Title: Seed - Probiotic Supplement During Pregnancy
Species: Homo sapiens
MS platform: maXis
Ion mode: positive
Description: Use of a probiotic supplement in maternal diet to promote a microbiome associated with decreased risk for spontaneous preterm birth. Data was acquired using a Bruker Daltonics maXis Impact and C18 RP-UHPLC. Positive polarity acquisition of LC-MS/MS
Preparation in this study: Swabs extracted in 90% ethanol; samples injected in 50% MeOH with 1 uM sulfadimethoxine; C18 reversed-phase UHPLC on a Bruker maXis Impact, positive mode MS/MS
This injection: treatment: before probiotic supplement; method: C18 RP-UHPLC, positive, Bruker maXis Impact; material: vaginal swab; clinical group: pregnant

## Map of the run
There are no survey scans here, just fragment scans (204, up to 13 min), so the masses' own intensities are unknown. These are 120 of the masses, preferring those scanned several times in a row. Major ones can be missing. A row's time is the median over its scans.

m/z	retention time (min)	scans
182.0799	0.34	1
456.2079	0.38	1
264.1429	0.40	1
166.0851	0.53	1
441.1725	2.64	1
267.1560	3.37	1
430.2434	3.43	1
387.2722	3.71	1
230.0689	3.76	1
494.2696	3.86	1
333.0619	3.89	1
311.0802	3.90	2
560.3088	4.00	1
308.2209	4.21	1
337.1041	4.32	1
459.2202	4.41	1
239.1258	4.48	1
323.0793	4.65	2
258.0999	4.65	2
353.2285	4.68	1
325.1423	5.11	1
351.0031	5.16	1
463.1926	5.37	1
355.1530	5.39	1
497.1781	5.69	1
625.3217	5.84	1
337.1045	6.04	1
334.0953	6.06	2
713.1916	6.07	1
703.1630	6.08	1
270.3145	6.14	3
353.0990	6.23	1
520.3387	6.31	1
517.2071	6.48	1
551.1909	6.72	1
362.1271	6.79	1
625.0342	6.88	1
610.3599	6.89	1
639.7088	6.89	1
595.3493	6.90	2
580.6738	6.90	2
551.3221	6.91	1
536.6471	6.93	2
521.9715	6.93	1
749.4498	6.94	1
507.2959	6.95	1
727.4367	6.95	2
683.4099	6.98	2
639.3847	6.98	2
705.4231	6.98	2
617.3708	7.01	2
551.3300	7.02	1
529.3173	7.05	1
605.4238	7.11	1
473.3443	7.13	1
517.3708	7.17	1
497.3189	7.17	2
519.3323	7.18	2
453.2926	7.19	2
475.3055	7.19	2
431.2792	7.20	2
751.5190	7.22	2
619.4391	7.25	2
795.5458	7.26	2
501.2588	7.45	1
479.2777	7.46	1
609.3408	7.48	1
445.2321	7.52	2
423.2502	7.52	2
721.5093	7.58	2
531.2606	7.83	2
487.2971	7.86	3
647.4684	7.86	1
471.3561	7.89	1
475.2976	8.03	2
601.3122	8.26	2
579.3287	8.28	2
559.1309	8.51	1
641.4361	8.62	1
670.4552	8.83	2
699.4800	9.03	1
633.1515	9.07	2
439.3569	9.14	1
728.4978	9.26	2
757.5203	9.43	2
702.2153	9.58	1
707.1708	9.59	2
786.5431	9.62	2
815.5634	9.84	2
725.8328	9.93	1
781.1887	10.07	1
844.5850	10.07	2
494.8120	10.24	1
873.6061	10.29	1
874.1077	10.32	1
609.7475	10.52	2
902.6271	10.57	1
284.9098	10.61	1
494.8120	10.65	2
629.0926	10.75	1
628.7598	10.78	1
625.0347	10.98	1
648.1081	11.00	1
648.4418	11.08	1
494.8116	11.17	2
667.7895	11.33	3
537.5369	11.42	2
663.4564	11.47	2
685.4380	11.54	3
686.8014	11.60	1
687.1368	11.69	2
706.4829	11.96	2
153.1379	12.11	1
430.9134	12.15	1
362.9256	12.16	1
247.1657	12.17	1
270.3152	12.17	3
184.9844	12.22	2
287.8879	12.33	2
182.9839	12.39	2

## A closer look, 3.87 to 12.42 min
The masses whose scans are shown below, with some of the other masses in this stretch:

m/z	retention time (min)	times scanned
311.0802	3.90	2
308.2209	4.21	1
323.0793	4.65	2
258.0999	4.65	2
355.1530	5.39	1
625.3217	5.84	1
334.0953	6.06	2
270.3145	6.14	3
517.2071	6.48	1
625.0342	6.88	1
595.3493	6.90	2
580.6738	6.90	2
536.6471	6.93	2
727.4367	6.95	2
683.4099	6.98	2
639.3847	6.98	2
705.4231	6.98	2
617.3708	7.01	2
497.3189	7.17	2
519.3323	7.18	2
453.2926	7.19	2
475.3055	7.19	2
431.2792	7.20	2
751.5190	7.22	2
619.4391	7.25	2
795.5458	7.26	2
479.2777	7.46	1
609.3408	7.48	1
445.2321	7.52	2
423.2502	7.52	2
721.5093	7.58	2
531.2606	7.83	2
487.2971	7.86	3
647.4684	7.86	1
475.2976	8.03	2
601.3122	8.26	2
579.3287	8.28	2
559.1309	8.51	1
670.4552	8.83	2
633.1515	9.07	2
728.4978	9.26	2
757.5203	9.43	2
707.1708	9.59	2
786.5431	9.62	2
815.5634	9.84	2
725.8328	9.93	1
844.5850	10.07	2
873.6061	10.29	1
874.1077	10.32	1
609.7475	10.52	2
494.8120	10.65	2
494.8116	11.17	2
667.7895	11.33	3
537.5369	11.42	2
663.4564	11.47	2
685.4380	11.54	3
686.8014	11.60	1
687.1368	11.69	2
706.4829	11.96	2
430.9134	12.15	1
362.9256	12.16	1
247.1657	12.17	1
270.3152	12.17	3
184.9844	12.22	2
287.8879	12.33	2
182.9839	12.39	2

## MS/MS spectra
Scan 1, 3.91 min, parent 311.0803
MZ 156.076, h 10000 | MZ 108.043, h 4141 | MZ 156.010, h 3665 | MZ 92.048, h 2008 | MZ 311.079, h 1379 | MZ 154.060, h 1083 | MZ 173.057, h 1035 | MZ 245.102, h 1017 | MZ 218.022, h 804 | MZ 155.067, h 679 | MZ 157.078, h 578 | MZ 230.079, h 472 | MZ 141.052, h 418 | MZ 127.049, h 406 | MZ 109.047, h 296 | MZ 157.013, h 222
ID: [M+H]+ of C12H14N4O4S, probably Sulfadimethoxine, COc1cc(NS(=O)(=O)c2ccc(N)cc2)nc(OC)n1.
Ranked candidates for C12H14N4O4S [M+H]+: Sulfadimethoxine, COc1cc(NS(=O)(=O)c2ccc(N)cc2)nc(OC)n1: 79%; sulphamoprine, COc1cc(OC)nc(NS(=O)(=O)c2ccc(N)cc2)n1: 9%; Sulfadoxine, COc1ncnc(NS(=O)(=O)c2ccc(N)cc2)c1OC: 5%; other: 7%
Peaks: 92.048 C6H6N+ (*c1ccc(N)cc1); 127.049 C5H7N2O2+ loss of C7H8N2O2S; 154.060 C6H8N3O2+ (*Nc1cc(OC)nc(OC)n1); 156.076 C6H10N3O2+ (*Nc1cc(OC)nc(OC)n1); 173.057 C6H9N2O4+ loss of C6H6N2S; 245.102 C12H13N4O2+ loss of H2O2S; 311.079 C12H15N4O4S+ precursor

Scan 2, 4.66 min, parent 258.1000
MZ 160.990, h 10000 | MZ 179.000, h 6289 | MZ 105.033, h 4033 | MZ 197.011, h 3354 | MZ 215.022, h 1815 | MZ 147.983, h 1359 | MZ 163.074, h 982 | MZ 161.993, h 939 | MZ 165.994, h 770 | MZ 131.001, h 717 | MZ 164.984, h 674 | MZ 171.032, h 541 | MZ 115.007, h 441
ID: Reads as metal adduct ion.

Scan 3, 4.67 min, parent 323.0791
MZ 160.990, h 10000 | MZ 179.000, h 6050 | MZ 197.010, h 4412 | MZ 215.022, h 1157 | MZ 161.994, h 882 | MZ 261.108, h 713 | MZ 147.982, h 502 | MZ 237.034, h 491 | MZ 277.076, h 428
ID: Reads as metal adduct ion.

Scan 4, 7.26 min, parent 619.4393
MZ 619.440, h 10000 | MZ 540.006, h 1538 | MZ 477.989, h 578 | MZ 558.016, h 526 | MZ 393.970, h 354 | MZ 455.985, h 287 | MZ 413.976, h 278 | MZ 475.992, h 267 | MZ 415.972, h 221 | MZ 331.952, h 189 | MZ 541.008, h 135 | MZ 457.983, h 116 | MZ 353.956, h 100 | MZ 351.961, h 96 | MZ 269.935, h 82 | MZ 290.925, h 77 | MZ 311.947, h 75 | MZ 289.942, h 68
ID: Ion formula probably C31H64NaO10+. Another ion of the same compound would help confirm this.

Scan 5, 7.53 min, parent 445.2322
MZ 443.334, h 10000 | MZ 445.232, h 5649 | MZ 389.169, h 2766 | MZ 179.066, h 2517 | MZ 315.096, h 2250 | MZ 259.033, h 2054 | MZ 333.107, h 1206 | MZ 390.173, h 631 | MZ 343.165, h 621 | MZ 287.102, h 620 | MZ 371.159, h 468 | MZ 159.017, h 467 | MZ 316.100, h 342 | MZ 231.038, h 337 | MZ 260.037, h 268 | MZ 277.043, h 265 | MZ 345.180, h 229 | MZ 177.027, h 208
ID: Ion formula probably C20H39NaO7P+. Class: Organic phosphonic acids and derivatives.
Peaks: 159.017 C4H9NaO3P+; 179.066 C8H12NaO3+; 259.033 C8H13NaO6P+ loss of C12H26O; 287.102 C11H21NaO5P+ loss of C9H18O2; 315.096 C12H21NaO6P+ loss of C8H18O; 333.107 C12H23NaO7P+ loss of C8H16; 371.159 C16H29NaO6P+ loss of C4H10O; 389.169 C16H31NaO7P+ loss of C4H8; 445.232 C20H39NaO7P+ precursor

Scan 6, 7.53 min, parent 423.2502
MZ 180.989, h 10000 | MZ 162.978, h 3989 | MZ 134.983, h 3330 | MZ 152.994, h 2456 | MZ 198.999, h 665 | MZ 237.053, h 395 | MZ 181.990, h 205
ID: [M+H]+ of C20H39O7P; best candidate, uncertain: dibutyl 2-dibutoxyphosphorylbutanedioate, CCCCOC(=O)CC(C(=O)OCCCC)P(=O)(OCCCC)OCCCC.
Ranked candidates for C20H39O7P [M+H]+: dibutyl 2-dibutoxyphosphorylbutanedioate, CCCCOC(=O)CC(C(=O)OCCCC)P(=O)(OCCCC)OCCCC: 64%; other: 36%
Peaks: 134.983 C3H4O4P+; 152.994 C3H6O5P+; 162.978 C4H4O5P+; 180.989 C4H6O6P+; 198.999 C4H8O7P+

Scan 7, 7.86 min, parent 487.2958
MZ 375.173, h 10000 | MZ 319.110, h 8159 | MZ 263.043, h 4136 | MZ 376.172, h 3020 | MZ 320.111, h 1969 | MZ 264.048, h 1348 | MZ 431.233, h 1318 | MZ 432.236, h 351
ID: [M+H]+ of C29H43O4P; best candidate, uncertain: CC(C)(C)c1cc2c(c(C(C)(C)C)c1)OP(=O)(O)Oc1c(cc(C(C)(C)C)cc1C(C)(C)C)C2. Class: Organic phosphoric acids and derivatives.
Ranked candidates for C29H43O4P [M+H]+: CC(C)(C)c1cc2c(c(C(C)(C)C)c1)OP(=O)(O)Oc1c(cc(C(C)(C)C)cc1C(C)(C)C)C2: 53%; CC(C)(C)c1ccc2c(C(C)(C)C)c1Cc1c(C(C)(C)C)ccc(c1C(C)(C)C)OP(=O)(O)O2: 4%; COP1(=O)Oc2c(cc(C(C)(C)C)cc2C(C)(C)C)-c2cc(C(C)(C)C)cc(C(C)(C)C)c2O1: 4%; CC(C)(C)c1cc2c(c(C(C)(C)C)c1)Cc1c(cc(C(C)(C)C)cc1C(C)(C)C)OP(=O)(O)O2: 4%; other: 35%
Peaks: 319.110 C17H20O4P+ loss of C12H24; 375.173 C21H28O4P+ loss of C8H16; 431.233 C25H36O4P+ loss of C4H8

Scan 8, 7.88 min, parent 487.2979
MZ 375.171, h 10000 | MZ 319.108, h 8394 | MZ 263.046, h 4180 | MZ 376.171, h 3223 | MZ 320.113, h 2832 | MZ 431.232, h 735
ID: [M+H]+ of C29H43O4P; best candidate, uncertain: CC(C)(C)c1cc2c(c(C(C)(C)C)c1)OP(=O)(O)Oc1c(cc(C(C)(C)C)cc1C(C)(C)C)C2. Class: Organic phosphoric acids and derivatives.
Ranked candidates for C29H43O4P [M+H]+: CC(C)(C)c1cc2c(c(C(C)(C)C)c1)OP(=O)(O)Oc1c(cc(C(C)(C)C)cc1C(C)(C)C)C2: 53%; CC(C)(C)c1ccc2c(C(C)(C)C)c1Cc1c(C(C)(C)C)ccc(c1C(C)(C)C)OP(=O)(O)O2: 4%; COP1(=O)Oc2c(cc(C(C)(C)C)cc2C(C)(C)C)-c2cc(C(C)(C)C)cc(C(C)(C)C)c2O1: 4%; CC(C)(C)c1cc2c(c(C(C)(C)C)c1)Cc1c(cc(C(C)(C)C)cc1C(C)(C)C)OP(=O)(O)O2: 4%; other: 35%
Peaks: 263.046 C13H12O4P+; 319.108 C17H20O4P+ loss of C12H24; 375.171 C21H28O4P+ loss of C8H16; 431.232 C25H36O4P+ loss of C4H8

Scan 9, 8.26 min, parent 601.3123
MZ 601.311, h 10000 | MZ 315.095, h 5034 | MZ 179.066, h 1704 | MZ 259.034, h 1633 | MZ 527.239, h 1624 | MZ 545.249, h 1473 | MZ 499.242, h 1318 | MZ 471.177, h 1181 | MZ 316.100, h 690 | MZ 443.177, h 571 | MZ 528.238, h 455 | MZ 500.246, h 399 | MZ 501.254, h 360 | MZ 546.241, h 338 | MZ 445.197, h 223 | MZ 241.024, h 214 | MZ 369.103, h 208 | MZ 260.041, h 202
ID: Ion C28H51NaO10P+, likely [M+Na]+ of C28H51O10P; structure open.
Peaks: 179.066 C8H12NaO3+; 443.177 C19H33NaO8P+ loss of C9H18O2; 471.177 C20H33NaO9P+ loss of C8H18O; 501.254 C23H43NaO8P+ loss of C5H8O2; 527.239 C24H41NaO9P+ loss of C4H10O; 545.249 C24H43NaO10P+ loss of C4H8; 601.311 C28H51NaO10P+ precursor

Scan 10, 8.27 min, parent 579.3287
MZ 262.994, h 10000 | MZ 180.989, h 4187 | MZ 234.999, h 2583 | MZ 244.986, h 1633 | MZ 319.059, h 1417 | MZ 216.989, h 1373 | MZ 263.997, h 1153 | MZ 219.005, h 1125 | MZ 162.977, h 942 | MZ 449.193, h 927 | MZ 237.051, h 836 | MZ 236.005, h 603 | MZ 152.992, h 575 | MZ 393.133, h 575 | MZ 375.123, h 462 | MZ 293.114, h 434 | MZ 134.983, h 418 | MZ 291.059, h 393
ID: Elutes with scan 9, and the two masses fit one molecule, C28H51O10P, as [M+Na]+ there and [M+H]+ here. So this ion is probably C28H52O10P+.
Ranked candidates for C28H51O10P [M+H]+: CCCCOC(=O)CC(C(=O)OCCCC)P(=O)(OCCCC)C(CC(=O)OCCCC)C(=O)OCCCC (in silico): 18%; other: 82%
Peaks: 134.983 C3H4O4P+; 180.989 C4H6O6P+; 216.989 C7H6O6P+; 219.005 C7H8O6P+; 234.999 C7H8O7P+; 237.051 C8H14O6P+; 244.986 C8H6O7P+; 262.994 C8H8O8P+; 393.133 C16H26O9P+ loss of C12H26O; 449.193 C20H34O9P+ loss of C8H18O

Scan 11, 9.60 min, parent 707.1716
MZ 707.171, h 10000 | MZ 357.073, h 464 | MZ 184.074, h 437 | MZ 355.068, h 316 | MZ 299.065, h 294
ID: Reads as siloxane background ion. This scan alone may not settle the call.

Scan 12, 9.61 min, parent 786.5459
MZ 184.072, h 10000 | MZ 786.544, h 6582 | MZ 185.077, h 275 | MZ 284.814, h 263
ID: Ion formula probably C44H78NNaO7P+. Another ion of the same compound would help confirm this.

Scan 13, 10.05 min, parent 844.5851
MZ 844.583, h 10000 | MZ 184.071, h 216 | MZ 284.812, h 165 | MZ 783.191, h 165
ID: Ion formula probably C49H83NO8P+.

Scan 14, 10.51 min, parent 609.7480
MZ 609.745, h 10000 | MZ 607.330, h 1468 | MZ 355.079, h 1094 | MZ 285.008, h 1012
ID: Reads as siloxane background ion.

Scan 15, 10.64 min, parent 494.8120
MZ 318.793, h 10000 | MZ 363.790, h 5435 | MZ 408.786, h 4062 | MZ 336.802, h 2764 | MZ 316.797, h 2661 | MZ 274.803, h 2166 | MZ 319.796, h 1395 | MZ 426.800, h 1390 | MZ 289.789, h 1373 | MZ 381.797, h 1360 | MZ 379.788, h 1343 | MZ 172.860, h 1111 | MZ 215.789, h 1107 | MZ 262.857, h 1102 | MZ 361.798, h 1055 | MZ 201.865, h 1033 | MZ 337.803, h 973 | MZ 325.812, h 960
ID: Reads as inorganic or metal-containing ion.

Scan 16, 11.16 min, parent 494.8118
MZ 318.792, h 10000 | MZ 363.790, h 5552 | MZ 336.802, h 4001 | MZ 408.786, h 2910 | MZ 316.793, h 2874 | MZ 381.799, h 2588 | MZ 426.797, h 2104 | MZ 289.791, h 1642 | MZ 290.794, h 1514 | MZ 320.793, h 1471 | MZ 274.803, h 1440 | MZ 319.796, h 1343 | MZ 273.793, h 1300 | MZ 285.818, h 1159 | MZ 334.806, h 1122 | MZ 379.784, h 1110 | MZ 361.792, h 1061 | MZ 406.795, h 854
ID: Reads as inorganic or metal-containing ion.

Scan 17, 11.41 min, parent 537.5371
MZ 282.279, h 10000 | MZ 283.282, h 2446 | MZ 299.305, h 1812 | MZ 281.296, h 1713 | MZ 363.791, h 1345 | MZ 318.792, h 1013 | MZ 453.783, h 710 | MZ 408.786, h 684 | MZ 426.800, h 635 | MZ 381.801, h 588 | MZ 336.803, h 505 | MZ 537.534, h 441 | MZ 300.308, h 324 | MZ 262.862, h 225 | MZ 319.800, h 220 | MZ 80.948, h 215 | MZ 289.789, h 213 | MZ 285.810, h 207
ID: [M+H]+ of C34H68N2O2; a weak lead is N-[2-(hexadecanoylamino)ethyl]hexadecanamide, CCCCCCCCCCCCCCCC(=O)NCCNC(=O)CCCCCCCCCCCCCCC or something close to it.
Peaks: 281.296 C18H37N2+; 282.279 C18H36NO+; 299.305 C18H39N2O+; 537.534 C34H69N2O2+ precursor

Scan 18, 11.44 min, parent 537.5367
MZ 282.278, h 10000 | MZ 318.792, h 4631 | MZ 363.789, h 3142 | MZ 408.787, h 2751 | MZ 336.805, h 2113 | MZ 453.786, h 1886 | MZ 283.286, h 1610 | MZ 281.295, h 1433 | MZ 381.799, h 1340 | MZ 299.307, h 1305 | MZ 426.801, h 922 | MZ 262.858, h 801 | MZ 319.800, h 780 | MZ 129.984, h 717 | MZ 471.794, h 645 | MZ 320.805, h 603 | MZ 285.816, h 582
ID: [M+H]+ of C34H68N2O2; a weak lead is N-[2-(hexadecanoylamino)ethyl]hexadecanamide, CCCCCCCCCCCCCCCC(=O)NCCNC(=O)CCCCCCCCCCCCCCC or something close to it. Much of the strong signal is not assigned to this ion.

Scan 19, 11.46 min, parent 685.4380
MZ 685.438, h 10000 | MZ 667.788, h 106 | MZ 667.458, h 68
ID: Ion formula C42H63NaO4P+; adduct and structure open. Another ion of the same compound would help confirm this.

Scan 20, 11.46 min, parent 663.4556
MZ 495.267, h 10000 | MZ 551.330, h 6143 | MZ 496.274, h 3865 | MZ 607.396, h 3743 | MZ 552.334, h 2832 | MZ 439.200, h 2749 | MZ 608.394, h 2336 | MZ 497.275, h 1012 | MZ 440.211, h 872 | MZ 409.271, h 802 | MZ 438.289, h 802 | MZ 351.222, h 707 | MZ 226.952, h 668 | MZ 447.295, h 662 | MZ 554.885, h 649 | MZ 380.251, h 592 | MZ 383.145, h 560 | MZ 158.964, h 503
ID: Tris(2,4-di-tert-butylphenyl)phosphate, C42H63O4P, [M+H]+, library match (level 2). SMILES CC(C)(C)c1ccc(OP(=O)(Oc2ccc(C(C)(C)C)cc2C(C)(C)C)Oc2ccc(C(C)(C)C)cc2C(C)(C)C)c(C(C)(C)C)c1.
Peaks: 383.145 C22H24O4P+; 439.200 C26H32O4P+; 495.267 C30H40O4P+ loss of C12H24; 551.330 C34H48O4P+ loss of C8H16; 607.396 C38H56O4P+ loss of C4H8

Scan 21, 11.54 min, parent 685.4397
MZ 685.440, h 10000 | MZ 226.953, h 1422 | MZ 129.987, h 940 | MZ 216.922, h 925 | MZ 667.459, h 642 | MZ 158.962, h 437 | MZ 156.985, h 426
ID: Appears at about the same time as scan 20, and together they fit one molecule, C42H63O4P, as [M+H]+ there and [M+Na]+ here. The ion is then C42H63NaO4P+.

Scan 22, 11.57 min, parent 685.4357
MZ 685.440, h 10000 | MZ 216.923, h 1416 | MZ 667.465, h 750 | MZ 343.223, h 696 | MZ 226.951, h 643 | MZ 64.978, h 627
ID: Elutes with scan 20, and the two masses fit one molecule, C42H63O4P, as [M+H]+ there and [M+Na]+ here. The ion is then C42H63NaO4P+.

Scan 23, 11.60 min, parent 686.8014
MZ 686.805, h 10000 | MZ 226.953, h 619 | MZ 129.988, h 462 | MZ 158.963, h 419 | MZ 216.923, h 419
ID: Reads as inorganic or metal-containing ion. This scan alone may not settle the call.

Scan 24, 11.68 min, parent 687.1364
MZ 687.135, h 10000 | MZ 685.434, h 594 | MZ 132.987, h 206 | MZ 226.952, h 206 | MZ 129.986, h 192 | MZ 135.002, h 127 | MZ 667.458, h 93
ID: Reads as inorganic or metal-containing ion. This scan alone may not settle the call.

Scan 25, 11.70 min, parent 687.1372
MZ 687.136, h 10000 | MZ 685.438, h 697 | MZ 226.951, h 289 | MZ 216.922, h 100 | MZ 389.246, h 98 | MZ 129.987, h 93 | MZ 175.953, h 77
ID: Reads as inorganic or metal-containing ion. This scan alone may not settle the call.

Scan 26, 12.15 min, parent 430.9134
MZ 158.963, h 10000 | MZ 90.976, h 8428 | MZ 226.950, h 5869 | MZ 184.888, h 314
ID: Reads as salt cluster ion.

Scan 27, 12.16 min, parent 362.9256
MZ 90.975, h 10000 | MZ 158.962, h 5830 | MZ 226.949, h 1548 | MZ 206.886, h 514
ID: Reads as salt cluster ion.

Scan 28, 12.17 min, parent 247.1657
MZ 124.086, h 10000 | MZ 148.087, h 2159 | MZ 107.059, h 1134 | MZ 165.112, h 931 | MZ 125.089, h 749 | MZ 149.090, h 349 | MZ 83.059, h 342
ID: Ion formula probably C12H19N6+.
Peaks: 107.059 C6H7N2+ loss of C6H12N4; 124.086 C6H10N3+ loss of C6H9N3; 148.087 C8H10N3+ loss of C4H9N3; 165.112 C8H13N4+ loss of C4H6N2

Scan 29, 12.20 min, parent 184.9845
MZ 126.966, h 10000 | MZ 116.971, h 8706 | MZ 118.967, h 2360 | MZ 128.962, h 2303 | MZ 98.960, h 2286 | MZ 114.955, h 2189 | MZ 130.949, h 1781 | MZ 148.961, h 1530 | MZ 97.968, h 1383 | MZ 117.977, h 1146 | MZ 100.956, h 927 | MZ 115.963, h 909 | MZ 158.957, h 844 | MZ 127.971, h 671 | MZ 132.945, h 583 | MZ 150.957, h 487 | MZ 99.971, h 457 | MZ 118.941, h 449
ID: Reads as inorganic or metal-containing ion.

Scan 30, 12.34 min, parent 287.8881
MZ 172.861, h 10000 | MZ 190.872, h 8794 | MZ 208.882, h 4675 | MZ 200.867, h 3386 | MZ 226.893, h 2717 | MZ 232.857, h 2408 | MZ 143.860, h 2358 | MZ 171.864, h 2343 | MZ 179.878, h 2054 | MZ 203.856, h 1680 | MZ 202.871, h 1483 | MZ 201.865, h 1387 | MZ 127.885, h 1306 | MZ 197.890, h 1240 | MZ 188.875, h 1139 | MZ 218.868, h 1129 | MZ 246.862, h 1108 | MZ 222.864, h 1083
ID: Reads as inorganic or metal-containing ion.

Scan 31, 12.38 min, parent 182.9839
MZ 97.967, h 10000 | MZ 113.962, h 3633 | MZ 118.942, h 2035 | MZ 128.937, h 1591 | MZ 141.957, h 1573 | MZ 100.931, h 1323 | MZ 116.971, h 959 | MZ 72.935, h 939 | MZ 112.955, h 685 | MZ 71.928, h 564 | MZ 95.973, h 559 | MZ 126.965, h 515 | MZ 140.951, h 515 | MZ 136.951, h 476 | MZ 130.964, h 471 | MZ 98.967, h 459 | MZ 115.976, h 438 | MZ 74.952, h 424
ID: Reads as inorganic or metal-containing ion.

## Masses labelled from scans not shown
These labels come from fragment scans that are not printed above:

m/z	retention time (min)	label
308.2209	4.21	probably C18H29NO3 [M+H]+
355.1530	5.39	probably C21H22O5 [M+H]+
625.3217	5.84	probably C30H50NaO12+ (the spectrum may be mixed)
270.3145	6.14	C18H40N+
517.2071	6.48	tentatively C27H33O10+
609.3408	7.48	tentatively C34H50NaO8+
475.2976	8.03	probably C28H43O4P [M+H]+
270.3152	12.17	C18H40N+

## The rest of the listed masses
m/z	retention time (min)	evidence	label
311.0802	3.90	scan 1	likely Sulfadimethoxine, C12H14N4O4S [M+H]+, often an added standard
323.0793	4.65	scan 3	probably a metal adduct ion
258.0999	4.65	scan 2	probably a metal adduct ion
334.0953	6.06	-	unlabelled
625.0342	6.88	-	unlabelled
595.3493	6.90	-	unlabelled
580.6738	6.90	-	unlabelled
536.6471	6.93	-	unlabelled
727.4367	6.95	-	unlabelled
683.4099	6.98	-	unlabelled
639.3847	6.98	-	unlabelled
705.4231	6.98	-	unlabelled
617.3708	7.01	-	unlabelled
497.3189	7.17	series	probably an ethoxylated polymer, in a series with steps of C2H4O
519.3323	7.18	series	probably an ethoxylated polymer, in a series with steps of C2H4O
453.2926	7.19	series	probably an ethoxylated polymer, in a series with steps of C2H4O
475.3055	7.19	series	probably an ethoxylated polymer, in a series with steps of C2H4O
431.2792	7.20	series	probably an ethoxylated polymer, in a series with steps of C2H4O
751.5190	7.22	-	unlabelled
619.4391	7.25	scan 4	tentatively C31H64NaO10+
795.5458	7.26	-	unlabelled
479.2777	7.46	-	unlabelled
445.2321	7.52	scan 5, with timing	probably [M+Na]+ of the molecule that gives 423.2502 (tentatively dibutyl 2-dibutoxyphosphorylbutanedioate), usually a lab contaminant
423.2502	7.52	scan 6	tentatively dibutyl 2-dibutoxyphosphorylbutanedioate, C20H39O7P [M+H]+, usually a lab contaminant
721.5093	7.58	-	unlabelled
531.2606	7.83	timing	probably [M+2Na-H]+ of the molecule that gives 487.2971 (C29H43O4P), usually a lab contaminant
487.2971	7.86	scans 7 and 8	tentatively CC(C)(C)c1cc2c(c(C(C)(C)C)c1)OP(=O)(O)Oc1c(cc(C(C)(C)C)cc1C(C)(C)C)C2, C29H43O4P [M+H]+, usually a lab contaminant
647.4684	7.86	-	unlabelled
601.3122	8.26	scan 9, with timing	probably [M+Na]+ of the molecule that gives 579.3287 (C28H51O10P)
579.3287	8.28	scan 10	probably C28H51O10P [M+H]+
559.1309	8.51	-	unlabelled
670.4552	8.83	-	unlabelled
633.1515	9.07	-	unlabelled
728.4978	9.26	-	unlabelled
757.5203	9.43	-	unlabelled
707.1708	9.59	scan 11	probably a siloxane background ion
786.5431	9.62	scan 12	tentatively C44H78NNaO7P+
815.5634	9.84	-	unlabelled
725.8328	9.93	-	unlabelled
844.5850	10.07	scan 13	tentatively C49H83NO8P+
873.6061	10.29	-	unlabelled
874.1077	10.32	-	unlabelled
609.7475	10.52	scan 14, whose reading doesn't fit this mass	unlabelled
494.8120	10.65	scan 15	probably an inorganic or metal-containing ion
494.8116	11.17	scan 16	probably an inorganic or metal-containing ion
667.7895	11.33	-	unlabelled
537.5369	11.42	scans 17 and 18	tentatively N-[2-(hexadecanoylamino)ethyl]hexadecanamide or an isomer, C34H68N2O2 [M+H]+, usually a lab contaminant
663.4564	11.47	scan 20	putatively Tris(2,4-di-tert-butylphenyl)phosphate, C42H63O4P [M+H]+, usually a lab contaminant
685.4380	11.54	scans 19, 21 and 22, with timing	probably [M+Na]+ of the molecule that gives 663.4564 (putatively Tris(2,4-di-tert-butylphenyl)phosphate), usually a lab contaminant
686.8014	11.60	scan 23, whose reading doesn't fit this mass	unlabelled
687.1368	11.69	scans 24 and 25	probably an inorganic or metal-containing ion
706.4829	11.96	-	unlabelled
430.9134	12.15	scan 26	probably a salt cluster ion
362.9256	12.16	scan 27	probably a salt cluster ion
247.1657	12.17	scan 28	tentatively C12H19N6+
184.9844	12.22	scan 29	probably an inorganic or metal-containing ion
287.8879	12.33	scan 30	probably an inorganic or metal-containing ion
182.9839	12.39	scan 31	probably an inorganic or metal-containing ion

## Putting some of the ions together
- At 7.52 min, 2 masses probably come from one molecule, tentatively dibutyl 2-dibutoxyphosphorylbutanedioate (C20H39O7P), usually a lab contaminant: 423.2502 [M+H]+ and 445.2321 [M+Na]+.
- At 7.86 min, 2 masses probably come from one molecule, tentatively CC(C)(C)c1cc2c(c(C(C)(C)C)c1)OP(=O)(O)Oc1c(cc(C(C)(C)C)cc1C(C)(C)C)C2 (C29H43O4P), usually a lab contaminant: 487.2971 [M+H]+ and 531.2606 [M+2Na-H]+.
- At 8.28 min, 2 masses probably come from one molecule, C28H51O10P: 579.3287 [M+H]+ and 601.3122 [M+Na]+.
- At 11.47 min, 2 masses probably come from one molecule, putatively Tris(2,4-di-tert-butylphenyl)phosphate (C42H63O4P), usually a lab contaminant: 663.4564 [M+H]+ and 685.4380 [M+Na]+.